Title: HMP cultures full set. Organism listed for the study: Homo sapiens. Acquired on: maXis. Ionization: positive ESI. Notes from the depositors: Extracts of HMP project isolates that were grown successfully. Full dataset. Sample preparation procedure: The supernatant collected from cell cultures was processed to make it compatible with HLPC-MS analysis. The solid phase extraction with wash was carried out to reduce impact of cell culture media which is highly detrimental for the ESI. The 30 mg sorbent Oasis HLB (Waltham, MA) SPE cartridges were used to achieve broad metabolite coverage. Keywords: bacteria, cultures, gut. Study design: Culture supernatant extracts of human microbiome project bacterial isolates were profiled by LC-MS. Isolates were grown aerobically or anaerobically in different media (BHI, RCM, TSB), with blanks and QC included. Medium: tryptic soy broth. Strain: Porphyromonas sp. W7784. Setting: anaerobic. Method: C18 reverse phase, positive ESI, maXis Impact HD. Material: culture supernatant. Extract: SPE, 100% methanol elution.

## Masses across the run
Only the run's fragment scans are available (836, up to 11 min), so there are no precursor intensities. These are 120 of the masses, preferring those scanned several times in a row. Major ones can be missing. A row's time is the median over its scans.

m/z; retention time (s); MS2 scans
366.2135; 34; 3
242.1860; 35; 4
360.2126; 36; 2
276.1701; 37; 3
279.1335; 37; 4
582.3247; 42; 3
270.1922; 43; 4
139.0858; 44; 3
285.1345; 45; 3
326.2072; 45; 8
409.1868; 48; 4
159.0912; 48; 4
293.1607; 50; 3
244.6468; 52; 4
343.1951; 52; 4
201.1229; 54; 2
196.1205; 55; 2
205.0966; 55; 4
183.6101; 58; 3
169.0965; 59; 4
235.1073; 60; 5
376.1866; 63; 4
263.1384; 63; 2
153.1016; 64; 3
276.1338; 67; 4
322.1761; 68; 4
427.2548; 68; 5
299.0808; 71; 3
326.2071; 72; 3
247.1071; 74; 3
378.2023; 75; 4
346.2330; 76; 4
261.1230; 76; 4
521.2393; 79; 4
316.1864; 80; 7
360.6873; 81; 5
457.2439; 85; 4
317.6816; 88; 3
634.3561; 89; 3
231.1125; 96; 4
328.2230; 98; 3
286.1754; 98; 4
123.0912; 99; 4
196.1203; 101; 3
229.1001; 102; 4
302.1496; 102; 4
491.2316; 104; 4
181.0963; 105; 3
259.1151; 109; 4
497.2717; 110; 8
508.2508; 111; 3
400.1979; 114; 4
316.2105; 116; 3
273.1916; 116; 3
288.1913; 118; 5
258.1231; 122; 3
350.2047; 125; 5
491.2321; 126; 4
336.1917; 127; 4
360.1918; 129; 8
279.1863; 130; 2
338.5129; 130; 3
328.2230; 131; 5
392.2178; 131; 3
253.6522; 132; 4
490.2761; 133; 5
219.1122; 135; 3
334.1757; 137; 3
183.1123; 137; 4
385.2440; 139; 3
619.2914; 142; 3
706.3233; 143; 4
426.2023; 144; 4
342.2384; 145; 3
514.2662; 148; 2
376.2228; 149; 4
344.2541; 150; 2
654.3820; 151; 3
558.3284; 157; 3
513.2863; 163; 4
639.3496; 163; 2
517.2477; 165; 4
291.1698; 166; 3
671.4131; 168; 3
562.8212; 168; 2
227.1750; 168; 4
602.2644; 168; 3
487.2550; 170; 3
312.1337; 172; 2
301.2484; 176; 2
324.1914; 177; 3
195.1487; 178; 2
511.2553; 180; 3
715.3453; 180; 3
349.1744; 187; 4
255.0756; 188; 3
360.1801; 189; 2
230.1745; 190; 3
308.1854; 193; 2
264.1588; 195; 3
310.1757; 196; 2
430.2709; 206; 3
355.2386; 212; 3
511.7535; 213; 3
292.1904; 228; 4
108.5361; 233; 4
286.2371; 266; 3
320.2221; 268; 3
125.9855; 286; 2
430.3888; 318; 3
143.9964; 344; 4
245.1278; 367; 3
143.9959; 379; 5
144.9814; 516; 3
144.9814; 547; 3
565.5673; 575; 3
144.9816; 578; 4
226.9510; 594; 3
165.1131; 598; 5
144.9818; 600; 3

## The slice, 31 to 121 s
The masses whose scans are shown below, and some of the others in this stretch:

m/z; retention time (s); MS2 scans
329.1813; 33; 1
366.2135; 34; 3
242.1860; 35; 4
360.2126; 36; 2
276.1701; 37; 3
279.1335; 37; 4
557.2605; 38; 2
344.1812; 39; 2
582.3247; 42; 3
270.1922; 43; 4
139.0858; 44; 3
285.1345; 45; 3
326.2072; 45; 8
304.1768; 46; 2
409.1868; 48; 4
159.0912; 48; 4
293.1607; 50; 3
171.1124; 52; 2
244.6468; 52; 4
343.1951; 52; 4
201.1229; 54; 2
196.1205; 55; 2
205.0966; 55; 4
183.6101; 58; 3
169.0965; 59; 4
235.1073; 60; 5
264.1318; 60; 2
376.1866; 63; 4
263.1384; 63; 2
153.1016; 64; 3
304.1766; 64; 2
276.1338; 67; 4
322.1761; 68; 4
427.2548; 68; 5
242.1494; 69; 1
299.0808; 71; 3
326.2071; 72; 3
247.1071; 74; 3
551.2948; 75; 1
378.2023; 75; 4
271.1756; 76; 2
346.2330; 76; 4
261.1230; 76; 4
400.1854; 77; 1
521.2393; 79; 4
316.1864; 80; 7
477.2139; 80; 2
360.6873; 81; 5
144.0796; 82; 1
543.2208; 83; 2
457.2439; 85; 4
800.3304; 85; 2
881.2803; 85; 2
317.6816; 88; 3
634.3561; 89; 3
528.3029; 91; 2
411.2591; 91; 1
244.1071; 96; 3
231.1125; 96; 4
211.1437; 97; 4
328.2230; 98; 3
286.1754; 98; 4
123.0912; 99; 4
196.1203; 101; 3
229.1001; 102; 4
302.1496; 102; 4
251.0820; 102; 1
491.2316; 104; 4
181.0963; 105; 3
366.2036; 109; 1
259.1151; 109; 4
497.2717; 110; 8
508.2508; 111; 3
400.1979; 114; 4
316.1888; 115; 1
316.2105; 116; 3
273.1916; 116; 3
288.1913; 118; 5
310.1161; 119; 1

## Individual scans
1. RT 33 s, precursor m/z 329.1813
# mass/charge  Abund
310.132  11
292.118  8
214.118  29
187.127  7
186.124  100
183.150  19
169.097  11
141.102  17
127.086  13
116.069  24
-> Likely formula C14H24N4O5 ([M+H]+, ion C14H25N4O5+).
Ranked candidates for C14H24N4O5 [M+H]+:
Asn-Val-Pro, CC(C)C(NC(=O)C(N)CC(N)=O)C(=O)N1CCCC1C(=O)O: 43%
something else: 57%
Annotated peaks:
214.118 = C9H16N3O3+
186.124 = C8H16N3O2+
169.097 = C8H13N2O2+
141.102 = C7H13N2O+
127.086 = C6H11N2O+
116.069 = C5H10NO2+

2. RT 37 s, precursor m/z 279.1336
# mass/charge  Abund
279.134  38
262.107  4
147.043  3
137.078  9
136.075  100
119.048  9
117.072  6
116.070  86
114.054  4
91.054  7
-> Putatively tyrosyl-proline (C14H18N2O4, [M+H]+): NC(Cc1ccc(O)cc1)C(=O)N1CCCC1C(=O)O. Compound class: Organic acids and derivatives > Carboxylic acids and derivatives.
Annotated peaks:
279.134 = precursor
262.107 = C14H16NO4+ (NH3 lost)
147.043 = C9H7O2+
136.075 = C8H10NO+ tyrosine immonium
119.048 = C8H7O+
116.070 = C5H10NO2+ from *N1CCCC1C(=O)O
114.054 = C5H8NO2+ from *N1CCCC1C(=O)O
91.054 = C7H7+ benzyl/tropylium

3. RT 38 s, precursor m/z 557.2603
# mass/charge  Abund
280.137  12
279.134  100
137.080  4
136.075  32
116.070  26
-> Elutes with scan 2, and together they fit one molecule, C14H18N2O4, as [M+H]+ there and [2M+H]+ here. That would make the ion C28H37N4O8+.
Annotated peaks:
279.134 = C14H19N2O4+
136.075 = C8H10NO+
116.070 = C5H10NO2+

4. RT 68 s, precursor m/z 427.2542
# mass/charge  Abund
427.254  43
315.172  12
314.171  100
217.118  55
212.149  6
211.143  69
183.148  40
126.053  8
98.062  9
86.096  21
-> Likely formula C20H34N4O6 ([M+H]+, ion C20H35N4O6+). Class: Polypeptides.
Ranked candidates for C20H34N4O6 [M+H]+:
CC(C)CC(N)C(=O)N1CCCC1C(=O)N1CCCC1C(=O)NC(C(=O)O)C(C)O (in silico): 12%
CCC(C)C(N)C(=O)N1CCCC1C(=O)N1CCCC1C(=O)NC(C(=O)O)C(C)O (in silico): 8%
something else: 80%
Annotated peaks:
427.254 = precursor
314.171 = C14H24N3O5+
217.118 = C9H17N2O4+
211.143 = C11H19N2O2+
183.148 = C10H19N2O+
86.096 = C5H12N+

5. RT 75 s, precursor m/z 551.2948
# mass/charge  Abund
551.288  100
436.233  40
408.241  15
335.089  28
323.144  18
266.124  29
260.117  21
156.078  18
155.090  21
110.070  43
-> Likely formula C24H38N8O7 ([M+H]+, ion C24H39N8O7+). Class: Polypeptides. This scan alone may not settle the call.
Ranked candidates for C24H38N8O7 [M+H]+:
CCC(C)C(NC(=O)CNC(=O)C(CCC(N)=O)NC(=O)C(N)Cc1cnc[nH]1)C(=O)N1CCCC1C(=O)O (in silico): 6%
CC(C)CC(NC(=O)CNC(=O)C(CCC(N)=O)NC(=O)C(N)Cc1cnc[nH]1)C(=O)N1CCCC1C(=O)O (in silico): 4%
something else: 90%
Annotated peaks:
551.288 = precursor
408.241 = C16H34N5O7+
323.144 = C13H19N6O4+
110.070 = C5H8N3+

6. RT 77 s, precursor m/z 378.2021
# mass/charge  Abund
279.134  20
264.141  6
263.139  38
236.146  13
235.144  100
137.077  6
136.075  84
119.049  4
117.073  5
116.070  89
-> [M+H]+ of C19H27N3O5; probably Tyr-Val-Pro, CC(C)C(NC(=O)C(N)Cc1ccc(O)cc1)C(=O)N1CCCC1C(=O)O or a near isomer. Class: Carboxylic acids and derivatives.
Annotated peaks:
279.134 = C14H19N2O4+ (C5H9NO lost)
263.139 = C14H19N2O3+
235.144 = C13H19N2O2+
136.075 = C8H10NO+
116.070 = C5H10NO2+

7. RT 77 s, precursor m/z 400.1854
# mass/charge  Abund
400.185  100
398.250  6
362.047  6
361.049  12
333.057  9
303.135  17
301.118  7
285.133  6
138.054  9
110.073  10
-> Appears at about the same time as scan 6, and the two masses fit one molecule, C19H27N3O5, as [M+H]+ there and [M+Na]+ here. That would make the ion C19H27N3NaO5+.

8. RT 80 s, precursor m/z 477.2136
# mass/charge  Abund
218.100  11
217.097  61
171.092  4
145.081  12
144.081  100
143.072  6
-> Best ion formula, uncertain: C26H29N4O5+.
Annotated peaks:
217.097 = C12H13N2O2+
144.081 = C10H10N+

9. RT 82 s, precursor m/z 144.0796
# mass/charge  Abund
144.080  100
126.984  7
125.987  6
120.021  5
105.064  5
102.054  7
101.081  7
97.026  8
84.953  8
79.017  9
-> Best ion formula, uncertain: C10H10N+. This scan alone may not settle the call.

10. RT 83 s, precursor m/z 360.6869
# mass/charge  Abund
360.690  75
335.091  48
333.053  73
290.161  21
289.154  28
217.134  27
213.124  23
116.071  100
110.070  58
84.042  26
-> Fragments with one fitting formula: 116.071 C5H10NO2+.

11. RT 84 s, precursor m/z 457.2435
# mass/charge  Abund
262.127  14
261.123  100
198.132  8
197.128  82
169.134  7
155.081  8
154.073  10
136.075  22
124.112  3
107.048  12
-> Tentatively Mabetailiamide, CC(C)C1NC(=O)C2CCCN2C(=O)C(Cc2ccc(O)cc2)NC(=O)C2CCCN2C1=O or a related isomer (C24H32N4O5, [M+H]+). Class: Carboxylic acids and derivatives.
Annotated peaks:
261.123 = C14H17N2O3+
197.128 = C10H17N2O2+
169.134 = C9H17N2O+
155.081 = C7H11N2O2+
136.075 = C8H10NO+
107.048 = C7H7O+

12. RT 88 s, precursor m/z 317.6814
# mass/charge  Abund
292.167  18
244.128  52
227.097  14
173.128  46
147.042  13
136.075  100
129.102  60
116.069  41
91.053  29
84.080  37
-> Fragments with one fitting formula: 91.053 C7H7+, 84.080 C5H10N+. Often a marker: 91.053 (benzyl or tropylium), 84.080 (lysine or pipecolate immonium); isomers are possible.

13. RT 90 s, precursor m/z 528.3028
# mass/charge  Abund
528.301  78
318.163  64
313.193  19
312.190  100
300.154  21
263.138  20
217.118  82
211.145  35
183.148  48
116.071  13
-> Best ion formula, uncertain: C24H42N5O8+.
Ranked candidates for C24H41N5O8 [M+H]+:
CC(C)CC(NC(=O)C1CCCN1C(=O)C(N)C(C)O)C(=O)NC(C(=O)N1CCCC1C(=O)O)C(C)O (in silico): 11%
something else: 89%
Annotated peaks:
528.301 = precursor
312.190 = C15H26N3O4+
300.154 = C13H22N3O5+
263.138 = C14H19N2O3+
217.118 = C9H17N2O4+
211.145 = C11H19N2O2+
183.148 = C10H19N2O+

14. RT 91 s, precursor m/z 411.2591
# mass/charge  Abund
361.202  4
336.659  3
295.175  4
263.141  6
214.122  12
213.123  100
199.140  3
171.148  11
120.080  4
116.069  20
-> [M+H]+ of C20H34N4O5; probably CC(C)C(N)C(=O)NC(C(=O)N1CCCC1C(=O)N1CCCC1C(=O)O)C(C)C or a near isomer. Class: Polypeptides.
Annotated peaks:
214.122 = C14H16NO+
213.123 = C10H17N2O3+
171.148 = C9H19N2O+

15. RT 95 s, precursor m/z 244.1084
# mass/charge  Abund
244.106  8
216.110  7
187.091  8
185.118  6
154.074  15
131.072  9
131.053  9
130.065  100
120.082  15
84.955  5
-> Best ion formula, uncertain: C13H14N3O2+.
Annotated peaks:
244.106 = precursor
216.110 = C12H14N3O+ (CO lost)
130.065 = C9H8N+

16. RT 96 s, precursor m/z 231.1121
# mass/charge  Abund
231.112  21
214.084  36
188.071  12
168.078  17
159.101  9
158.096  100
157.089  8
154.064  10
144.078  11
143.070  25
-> Likely Tetrahydroharman-3-carboxylic acid, CC1NC(C(=O)O)Cc2c1[nH]c1ccccc21 (C13H14N2O2, [M+H]+). Class: Harmala alkaloids. This scan alone may not settle the call.
Ranked candidates for C13H14N2O2 [M+H]+:
Tetrahydroharman-3-carboxylic acid, CC1NC(C(=O)O)Cc2c1[nH]c1ccccc21: 80%
something else: 20%
Annotated peaks:
231.112 = precursor
214.084 = C13H12NO2+ (NH3 lost)
188.071 = C11H10NO2+ (C2H5N lost)
158.096 = C11H12N+ (C2H3NO2 lost)
154.064 = C11H8N+ (C2H7NO2 lost)

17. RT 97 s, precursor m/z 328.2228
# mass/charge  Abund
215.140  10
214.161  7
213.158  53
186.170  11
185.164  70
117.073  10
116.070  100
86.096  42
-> Likely formula C16H29N3O4 ([M+H]+, ion C16H30N3O4+). Class: Carboxylic acids and derivatives.
Ranked candidates for C16H29N3O4 [M+H]+:
Val-Leu-Pro, CC(C)CC(NC(=O)C(N)C(C)C)C(=O)N1CCCC1C(=O)O: 29%
Val-Ile-Pro, CCC(C)C(NC(=O)C(N)C(C)C)C(=O)N1CCCC1C(=O)O: 14%
Ile-Val-Pro, CCC(C)C(N)C(=O)NC(C(=O)N1CCCC1C(=O)O)C(C)C: 6%
Leu-Val-Pro, CC(C)CC(N)C(=O)NC(C(=O)N1CCCC1C(=O)O)C(C)C: 5%
something else: 46%
Annotated peaks:
215.140 = C13H17N3+•
213.158 = C11H21N2O2+
185.164 = C10H21N2O+
116.070 = C5H10NO2+
86.096 = C5H12N+

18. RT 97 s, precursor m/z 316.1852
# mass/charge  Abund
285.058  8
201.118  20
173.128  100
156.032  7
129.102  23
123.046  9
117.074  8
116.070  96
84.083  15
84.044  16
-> Best ion formula, uncertain: C14H26N3O5+.
Ranked candidates for C14H25N3O5 [M+H]+:
Thr-Val-Pro, CC(C)C(NC(=O)C(N)C(C)O)C(=O)N1CCCC1C(=O)O: 14%
Ser-Leu-Pro, CC(C)CC(NC(=O)C(N)CO)C(=O)N1CCCC1C(=O)O: 8%
Ser-Ile-Pro, CCC(C)C(NC(=O)C(N)CO)C(=O)N1CCCC1C(=O)O: 8%
Leu-Ser-Pro, CC(C)CC(N)C(=O)NC(CO)C(=O)N1CCCC1C(=O)O: 6%
Val-Thr-Pro, CC(C)C(N)C(=O)NC(C(=O)N1CCCC1C(=O)O)C(C)O: 5%
something else: 59%
Annotated peaks:
173.128 = C8H17N2O2+
129.102 = C6H13N2O+
116.070 = C5H10NO2+
84.044 = C4H6NO+

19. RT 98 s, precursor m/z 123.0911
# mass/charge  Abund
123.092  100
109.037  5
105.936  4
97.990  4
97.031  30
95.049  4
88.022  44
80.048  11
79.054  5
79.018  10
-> Best ion formula, uncertain: C7H11N2+. This scan alone may not settle the call.

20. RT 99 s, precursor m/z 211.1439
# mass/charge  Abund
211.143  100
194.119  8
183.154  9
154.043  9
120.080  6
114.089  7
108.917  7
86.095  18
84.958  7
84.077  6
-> Ion formula C11H19N2O2+; adduct and structure open.

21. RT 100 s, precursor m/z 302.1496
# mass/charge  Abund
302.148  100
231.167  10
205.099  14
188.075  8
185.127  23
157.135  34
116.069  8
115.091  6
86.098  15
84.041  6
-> Best ion formula, uncertain: C16H20N3O3+. This scan alone may not settle the call.

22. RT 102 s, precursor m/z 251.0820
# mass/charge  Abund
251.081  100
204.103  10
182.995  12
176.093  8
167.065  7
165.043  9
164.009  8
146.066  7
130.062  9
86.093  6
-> Ion formula C10H16N2NaO2S+; adduct and structure open. This ion alone may not settle the call.

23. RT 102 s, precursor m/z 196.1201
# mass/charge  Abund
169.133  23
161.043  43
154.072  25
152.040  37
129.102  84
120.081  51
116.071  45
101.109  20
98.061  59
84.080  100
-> Mass differences fit C3H6 to 154.072.

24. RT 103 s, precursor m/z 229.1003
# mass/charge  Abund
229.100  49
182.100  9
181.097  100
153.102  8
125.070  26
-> Tentatively cyclo(methionylpropyl), CSCCC1NC(=O)C2CCCN2C1=O or a related isomer (C10H16N2O2S, [M+H]+).
Annotated peaks:
229.100 = precursor
181.097 = C9H13N2O2+ (CH4S lost)
153.102 = C8H13N2O+ (C2H4OS lost)
125.070 = C6H9N2O+

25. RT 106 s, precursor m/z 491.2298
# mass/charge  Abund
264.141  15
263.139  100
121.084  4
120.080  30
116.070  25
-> Ion formula C24H35N4O5S+; adduct and structure open.
Annotated peaks:
263.139 = C14H19N2O3+
116.070 = C5H10NO2+

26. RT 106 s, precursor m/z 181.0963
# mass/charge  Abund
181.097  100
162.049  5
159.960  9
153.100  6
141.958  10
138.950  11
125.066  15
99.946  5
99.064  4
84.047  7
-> Ion formula C9H13N2O2+; adduct and structure open. This scan alone may not settle the call.

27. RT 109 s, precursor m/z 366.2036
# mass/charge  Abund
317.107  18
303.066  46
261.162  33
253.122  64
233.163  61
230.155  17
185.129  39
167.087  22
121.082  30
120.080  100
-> Ion formula C18H28N3O5+; adduct and structure open. This scan alone may not settle the call.

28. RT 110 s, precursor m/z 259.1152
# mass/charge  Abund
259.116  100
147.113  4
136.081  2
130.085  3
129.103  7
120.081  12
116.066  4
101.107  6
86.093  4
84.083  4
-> Fragments with one fitting formula: 129.103 C6H13N2O+, 101.107 C5H13N2+.

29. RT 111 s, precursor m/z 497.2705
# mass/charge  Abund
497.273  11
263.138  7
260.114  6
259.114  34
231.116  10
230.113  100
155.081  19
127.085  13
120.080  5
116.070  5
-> Tentatively CCC(C)C(NC(=O)C1CCCN1C(=O)CN)C(=O)N1CCCC1C(=O)NC(CC(N)=O)C(=O)O or a related isomer (C22H36N6O7, [M+H]+). Class: Polypeptides.
Ranked candidates for C22H36N6O7 [M+H]+:
CCC(C)C(NC(=O)C1CCCN1C(=O)CN)C(=O)N1CCCC1C(=O)NC(CC(N)=O)C(=O)O: 23%
CCC(C)C(NC(=O)CNC(=O)C1CCCN1)C(=O)N1CCCC1C(=O)NC(CC(N)=O)C(=O)O (in silico): 4%
CC(C)CC(NC(=O)C1CCCN1C(=O)CN)C(=O)N1CCCC1C(=O)NC(CC(N)=O)C(=O)O (in silico): 3%
something else: 70%
Annotated peaks:
497.273 = precursor
263.138 = C14H19N2O3+
260.114 = C12H14N5O2+
230.113 = C9H16N3O4+
155.081 = C7H11N2O2+
127.085 = C6H11N2O+
116.070 = C5H10NO2+

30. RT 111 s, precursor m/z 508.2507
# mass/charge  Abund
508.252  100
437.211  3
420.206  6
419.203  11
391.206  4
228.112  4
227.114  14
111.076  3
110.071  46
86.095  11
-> Likely formula C22H33N7O7 ([M+H]+, ion C22H34N7O7+). Class: Polypeptides.
Ranked candidates for C22H33N7O7 [M+H]+:
CC(C)CC(NC(=O)CNC(=O)C1CCC(=O)N1)C(=O)NC(Cc1cnc[nH]1)C(=O)NC(C)C(=O)O (in silico): 12%
CCC(C)C(NC(=O)CNC(=O)C1CCC(=O)N1)C(=O)NC(Cc1cnc[nH]1)C(=O)NC(C)C(=O)O (in silico): 7%
something else: 81%
Annotated peaks:
508.252 = precursor
437.211 = C19H29N6O6+ (C3H5NO lost)
420.206 = C19H28N6O5+•
419.203 = C19H27N6O5+ (C3H7NO2 lost)
391.206 = C18H27N6O4+
228.112 = C13H14N3O+
110.071 = C5H8N3+
86.095 = C5H12N+

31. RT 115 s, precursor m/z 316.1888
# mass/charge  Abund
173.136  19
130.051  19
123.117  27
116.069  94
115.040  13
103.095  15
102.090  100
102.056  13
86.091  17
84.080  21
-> Best ion formula, uncertain: C14H26N3O5+. This scan alone may not settle the call.
Ranked candidates for C14H25N3O5 [M+H]+:
Ser-Ile-Pro, CCC(C)C(NC(=O)C(N)CO)C(=O)N1CCCC1C(=O)O: 4%
Ser-Leu-Pro, CC(C)CC(NC(=O)C(N)CO)C(=O)N1CCCC1C(=O)O: 4%
Leu-Ser-Pro, CC(C)CC(N)C(=O)NC(CO)C(=O)N1CCCC1C(=O)O: 3%
something else: 89%
Annotated peaks:
130.051 = C8H6N2+•
116.069 = C5H10NO2+
115.040 = C8H5N+•
102.090 = C5H12NO+
102.056 = C4H8NO2+
84.080 = C5H10N+

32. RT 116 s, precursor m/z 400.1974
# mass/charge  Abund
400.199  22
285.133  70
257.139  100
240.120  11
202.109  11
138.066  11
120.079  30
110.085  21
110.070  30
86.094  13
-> Best ion formula, uncertain: C20H26N5O4+.
Ranked candidates for C20H25N5O4 [M+H]+:
NC(Cc1cnc[nH]1)C(=O)NC(Cc1ccccc1)C(=O)N1CCCC1C(=O)O: 38%
NC(Cc1ccccc1)C(=O)NC(Cc1cnc[nH]1)C(=O)N1CCCC1C(=O)O: 4%
O=C(O)C(Cc1ccccc1)NC(=O)C(Cc1cnc[nH]1)NC(=O)C1CCCN1: 3%
something else: 55%
Annotated peaks:
400.199 = precursor
285.133 = C15H17N4O2+
257.139 = C14H17N4O+
202.109 = C10H12N5+
138.066 = C6H8N3O+
110.070 = C5H8N3+

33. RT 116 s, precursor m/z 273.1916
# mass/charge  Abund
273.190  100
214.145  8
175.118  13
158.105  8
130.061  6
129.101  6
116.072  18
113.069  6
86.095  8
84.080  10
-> Ion formula C12H25N4O3+; adduct and structure open. This scan alone may not settle the call.

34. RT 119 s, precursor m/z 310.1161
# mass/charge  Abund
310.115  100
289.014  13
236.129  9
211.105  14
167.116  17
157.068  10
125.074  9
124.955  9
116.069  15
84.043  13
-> Best ion formula, uncertain: C15H17N3NaO3+. This ion alone may not settle the call.

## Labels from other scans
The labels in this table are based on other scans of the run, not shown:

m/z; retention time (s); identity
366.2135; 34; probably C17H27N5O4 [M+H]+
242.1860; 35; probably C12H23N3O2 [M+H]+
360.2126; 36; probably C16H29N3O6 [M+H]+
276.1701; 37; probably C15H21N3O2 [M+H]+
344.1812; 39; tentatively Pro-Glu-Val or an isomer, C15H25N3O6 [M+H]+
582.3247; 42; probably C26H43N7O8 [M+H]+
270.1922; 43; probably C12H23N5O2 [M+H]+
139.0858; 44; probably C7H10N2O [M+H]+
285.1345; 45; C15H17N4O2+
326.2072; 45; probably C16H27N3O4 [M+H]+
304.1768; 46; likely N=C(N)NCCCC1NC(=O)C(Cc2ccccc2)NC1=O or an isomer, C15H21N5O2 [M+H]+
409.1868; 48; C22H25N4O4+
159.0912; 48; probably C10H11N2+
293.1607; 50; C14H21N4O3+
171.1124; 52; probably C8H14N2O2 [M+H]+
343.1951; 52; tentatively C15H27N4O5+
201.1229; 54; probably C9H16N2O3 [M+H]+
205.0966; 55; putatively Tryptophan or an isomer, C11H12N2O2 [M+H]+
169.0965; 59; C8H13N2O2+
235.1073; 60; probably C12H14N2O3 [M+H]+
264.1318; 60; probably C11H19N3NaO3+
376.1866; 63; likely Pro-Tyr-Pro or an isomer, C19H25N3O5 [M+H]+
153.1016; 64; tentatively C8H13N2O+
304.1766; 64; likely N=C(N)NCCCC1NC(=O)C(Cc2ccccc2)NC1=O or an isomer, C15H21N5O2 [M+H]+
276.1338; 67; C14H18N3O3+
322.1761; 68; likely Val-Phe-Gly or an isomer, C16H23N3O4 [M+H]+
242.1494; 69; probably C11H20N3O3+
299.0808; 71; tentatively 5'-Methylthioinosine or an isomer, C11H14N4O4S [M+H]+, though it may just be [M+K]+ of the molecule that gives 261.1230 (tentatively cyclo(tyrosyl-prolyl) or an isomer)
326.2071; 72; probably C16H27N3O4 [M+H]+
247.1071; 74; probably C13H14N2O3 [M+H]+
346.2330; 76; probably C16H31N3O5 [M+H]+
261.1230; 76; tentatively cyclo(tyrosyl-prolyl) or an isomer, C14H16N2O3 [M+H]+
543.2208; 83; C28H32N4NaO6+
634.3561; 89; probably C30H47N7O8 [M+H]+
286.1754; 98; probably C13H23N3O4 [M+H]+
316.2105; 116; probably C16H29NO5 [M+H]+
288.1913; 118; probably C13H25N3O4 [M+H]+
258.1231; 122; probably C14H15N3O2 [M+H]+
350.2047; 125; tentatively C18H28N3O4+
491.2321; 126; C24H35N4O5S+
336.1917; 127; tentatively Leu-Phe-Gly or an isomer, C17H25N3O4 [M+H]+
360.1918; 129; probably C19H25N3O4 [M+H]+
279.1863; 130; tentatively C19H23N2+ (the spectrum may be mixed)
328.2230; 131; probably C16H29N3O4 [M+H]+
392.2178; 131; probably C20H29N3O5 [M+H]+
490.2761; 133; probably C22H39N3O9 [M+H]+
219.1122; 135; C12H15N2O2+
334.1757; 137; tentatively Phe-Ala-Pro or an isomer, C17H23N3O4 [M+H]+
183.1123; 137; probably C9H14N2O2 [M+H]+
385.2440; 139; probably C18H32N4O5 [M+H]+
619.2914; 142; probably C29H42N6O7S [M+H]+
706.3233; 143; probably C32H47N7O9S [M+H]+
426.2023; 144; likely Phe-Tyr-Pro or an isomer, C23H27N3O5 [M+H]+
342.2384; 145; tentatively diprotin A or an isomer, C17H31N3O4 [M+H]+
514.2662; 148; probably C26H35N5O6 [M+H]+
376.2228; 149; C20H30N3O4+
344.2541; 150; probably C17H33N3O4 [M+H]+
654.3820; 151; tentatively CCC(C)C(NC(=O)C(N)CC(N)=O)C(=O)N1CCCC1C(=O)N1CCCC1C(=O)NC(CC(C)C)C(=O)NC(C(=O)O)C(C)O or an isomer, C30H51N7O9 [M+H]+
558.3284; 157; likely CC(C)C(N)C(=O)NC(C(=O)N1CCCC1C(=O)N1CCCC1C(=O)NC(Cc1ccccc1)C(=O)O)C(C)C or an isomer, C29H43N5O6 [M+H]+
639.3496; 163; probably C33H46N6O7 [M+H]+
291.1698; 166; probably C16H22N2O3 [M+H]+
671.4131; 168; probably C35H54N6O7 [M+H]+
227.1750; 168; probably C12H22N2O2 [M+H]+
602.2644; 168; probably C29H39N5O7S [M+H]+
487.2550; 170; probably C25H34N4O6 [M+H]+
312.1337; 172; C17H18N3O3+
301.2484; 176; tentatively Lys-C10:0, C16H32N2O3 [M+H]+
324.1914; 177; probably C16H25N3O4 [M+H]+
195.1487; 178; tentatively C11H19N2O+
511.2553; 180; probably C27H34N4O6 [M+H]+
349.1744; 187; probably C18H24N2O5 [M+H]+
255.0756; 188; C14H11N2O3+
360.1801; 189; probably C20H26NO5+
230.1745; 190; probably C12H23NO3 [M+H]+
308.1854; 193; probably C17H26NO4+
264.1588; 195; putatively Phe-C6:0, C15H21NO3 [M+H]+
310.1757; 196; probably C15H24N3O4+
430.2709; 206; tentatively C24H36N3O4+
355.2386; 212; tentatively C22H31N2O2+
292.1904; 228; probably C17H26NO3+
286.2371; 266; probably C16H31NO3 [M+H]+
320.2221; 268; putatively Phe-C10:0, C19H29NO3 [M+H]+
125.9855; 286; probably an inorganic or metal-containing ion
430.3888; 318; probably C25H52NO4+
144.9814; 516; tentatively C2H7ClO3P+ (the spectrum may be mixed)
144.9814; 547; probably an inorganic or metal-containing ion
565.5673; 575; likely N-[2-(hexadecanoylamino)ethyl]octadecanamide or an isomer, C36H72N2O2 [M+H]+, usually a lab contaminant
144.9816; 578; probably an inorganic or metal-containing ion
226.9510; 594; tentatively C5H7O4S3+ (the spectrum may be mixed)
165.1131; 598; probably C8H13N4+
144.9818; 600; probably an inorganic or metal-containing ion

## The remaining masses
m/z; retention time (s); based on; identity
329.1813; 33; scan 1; probably C14H24N4O5 [M+H]+
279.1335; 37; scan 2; putatively tyrosyl-proline, C14H18N2O4 [M+H]+
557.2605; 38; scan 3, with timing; probably [2M+H]+ of the molecule that gives 279.1335 (putatively tyrosyl-proline)
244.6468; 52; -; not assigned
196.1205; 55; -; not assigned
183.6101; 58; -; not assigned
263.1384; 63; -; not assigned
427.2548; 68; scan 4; probably C20H34N4O6 [M+H]+
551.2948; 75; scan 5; probably C24H38N8O7 [M+H]+
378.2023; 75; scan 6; likely Tyr-Val-Pro or an isomer, C19H27N3O5 [M+H]+
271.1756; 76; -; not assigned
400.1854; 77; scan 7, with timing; probably [M+Na]+ of the molecule that gives 378.2023 (likely Tyr-Val-Pro or an isomer)
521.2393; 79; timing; probably [2M+H]+ of the molecule that gives 261.1230 (tentatively cyclo(tyrosyl-prolyl) or an isomer)
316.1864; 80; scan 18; tentatively C14H26N3O5+
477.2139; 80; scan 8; tentatively C26H29N4O5+
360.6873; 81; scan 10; not assigned
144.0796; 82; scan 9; tentatively C10H10N+
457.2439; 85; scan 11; tentatively Mabetailiamide or an isomer, C24H32N4O5 [M+H]+
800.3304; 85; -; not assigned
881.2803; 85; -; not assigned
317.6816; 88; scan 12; not assigned
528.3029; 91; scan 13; tentatively C24H42N5O8+
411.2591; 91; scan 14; likely CC(C)C(N)C(=O)NC(C(=O)N1CCCC1C(=O)N1CCCC1C(=O)O)C(C)C or an isomer, C20H34N4O5 [M+H]+
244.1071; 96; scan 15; tentatively C13H14N3O2+
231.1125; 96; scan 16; likely Tetrahydroharman-3-carboxylic acid, C13H14N2O2 [M+H]+
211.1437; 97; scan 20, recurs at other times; probably C11H19N2O2+ (perhaps background, or a peak's tail)
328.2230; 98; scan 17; probably C16H29N3O4 [M+H]+
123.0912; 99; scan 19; tentatively C7H11N2+
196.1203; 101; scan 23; not assigned
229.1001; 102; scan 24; tentatively cyclo(methionylpropyl) or an isomer, C10H16N2O2S [M+H]+
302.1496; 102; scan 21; tentatively C16H20N3O3+
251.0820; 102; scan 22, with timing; probably [M+Na]+ of the molecule that gives 229.1001 (tentatively cyclo(methionylpropyl) or an isomer)
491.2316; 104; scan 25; C24H35N4O5S+
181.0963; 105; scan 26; probably C9H13N2O2+
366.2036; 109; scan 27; probably C18H28N3O5+
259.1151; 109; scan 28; not assigned
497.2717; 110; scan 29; tentatively CCC(C)C(NC(=O)C1CCCN1C(=O)CN)C(=O)N1CCCC1C(=O)NC(CC(N)=O)C(=O)O or an isomer, C22H36N6O7 [M+H]+
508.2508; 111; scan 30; probably C22H33N7O7 [M+H]+
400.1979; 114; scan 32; tentatively C20H26N5O4+
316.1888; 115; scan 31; tentatively C14H26N3O5+
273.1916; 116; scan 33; probably C12H25N4O3+
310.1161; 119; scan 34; tentatively C15H17N3NaO3+
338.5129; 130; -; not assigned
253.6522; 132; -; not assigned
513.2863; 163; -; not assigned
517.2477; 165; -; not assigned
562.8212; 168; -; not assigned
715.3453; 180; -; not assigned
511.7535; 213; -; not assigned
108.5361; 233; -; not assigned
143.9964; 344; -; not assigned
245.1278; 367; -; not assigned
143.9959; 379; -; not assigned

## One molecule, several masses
- At 37 s, 2 masses probably come from one molecule, putatively tyrosyl-proline (C14H18N2O4): 279.1335 [M+H]+ and 557.2605 [2M+H]+.
- At 75 s, 2 masses probably come from one molecule, likely Tyr-Val-Pro or an isomer (C19H27N3O5): 378.2023 [M+H]+ and 400.1854 [M+Na]+.
- At 76 s, 2 masses probably come from one molecule, tentatively cyclo(tyrosyl-prolyl) or an isomer (C14H16N2O3): 261.1230 [M+H]+ and 521.2393 [2M+H]+.
- At 102 s, 2 masses probably come from one molecule, tentatively cyclo(methionylpropyl) or an isomer (C10H16N2O2S): 229.1001 [M+H]+ and 251.0820 [M+Na]+.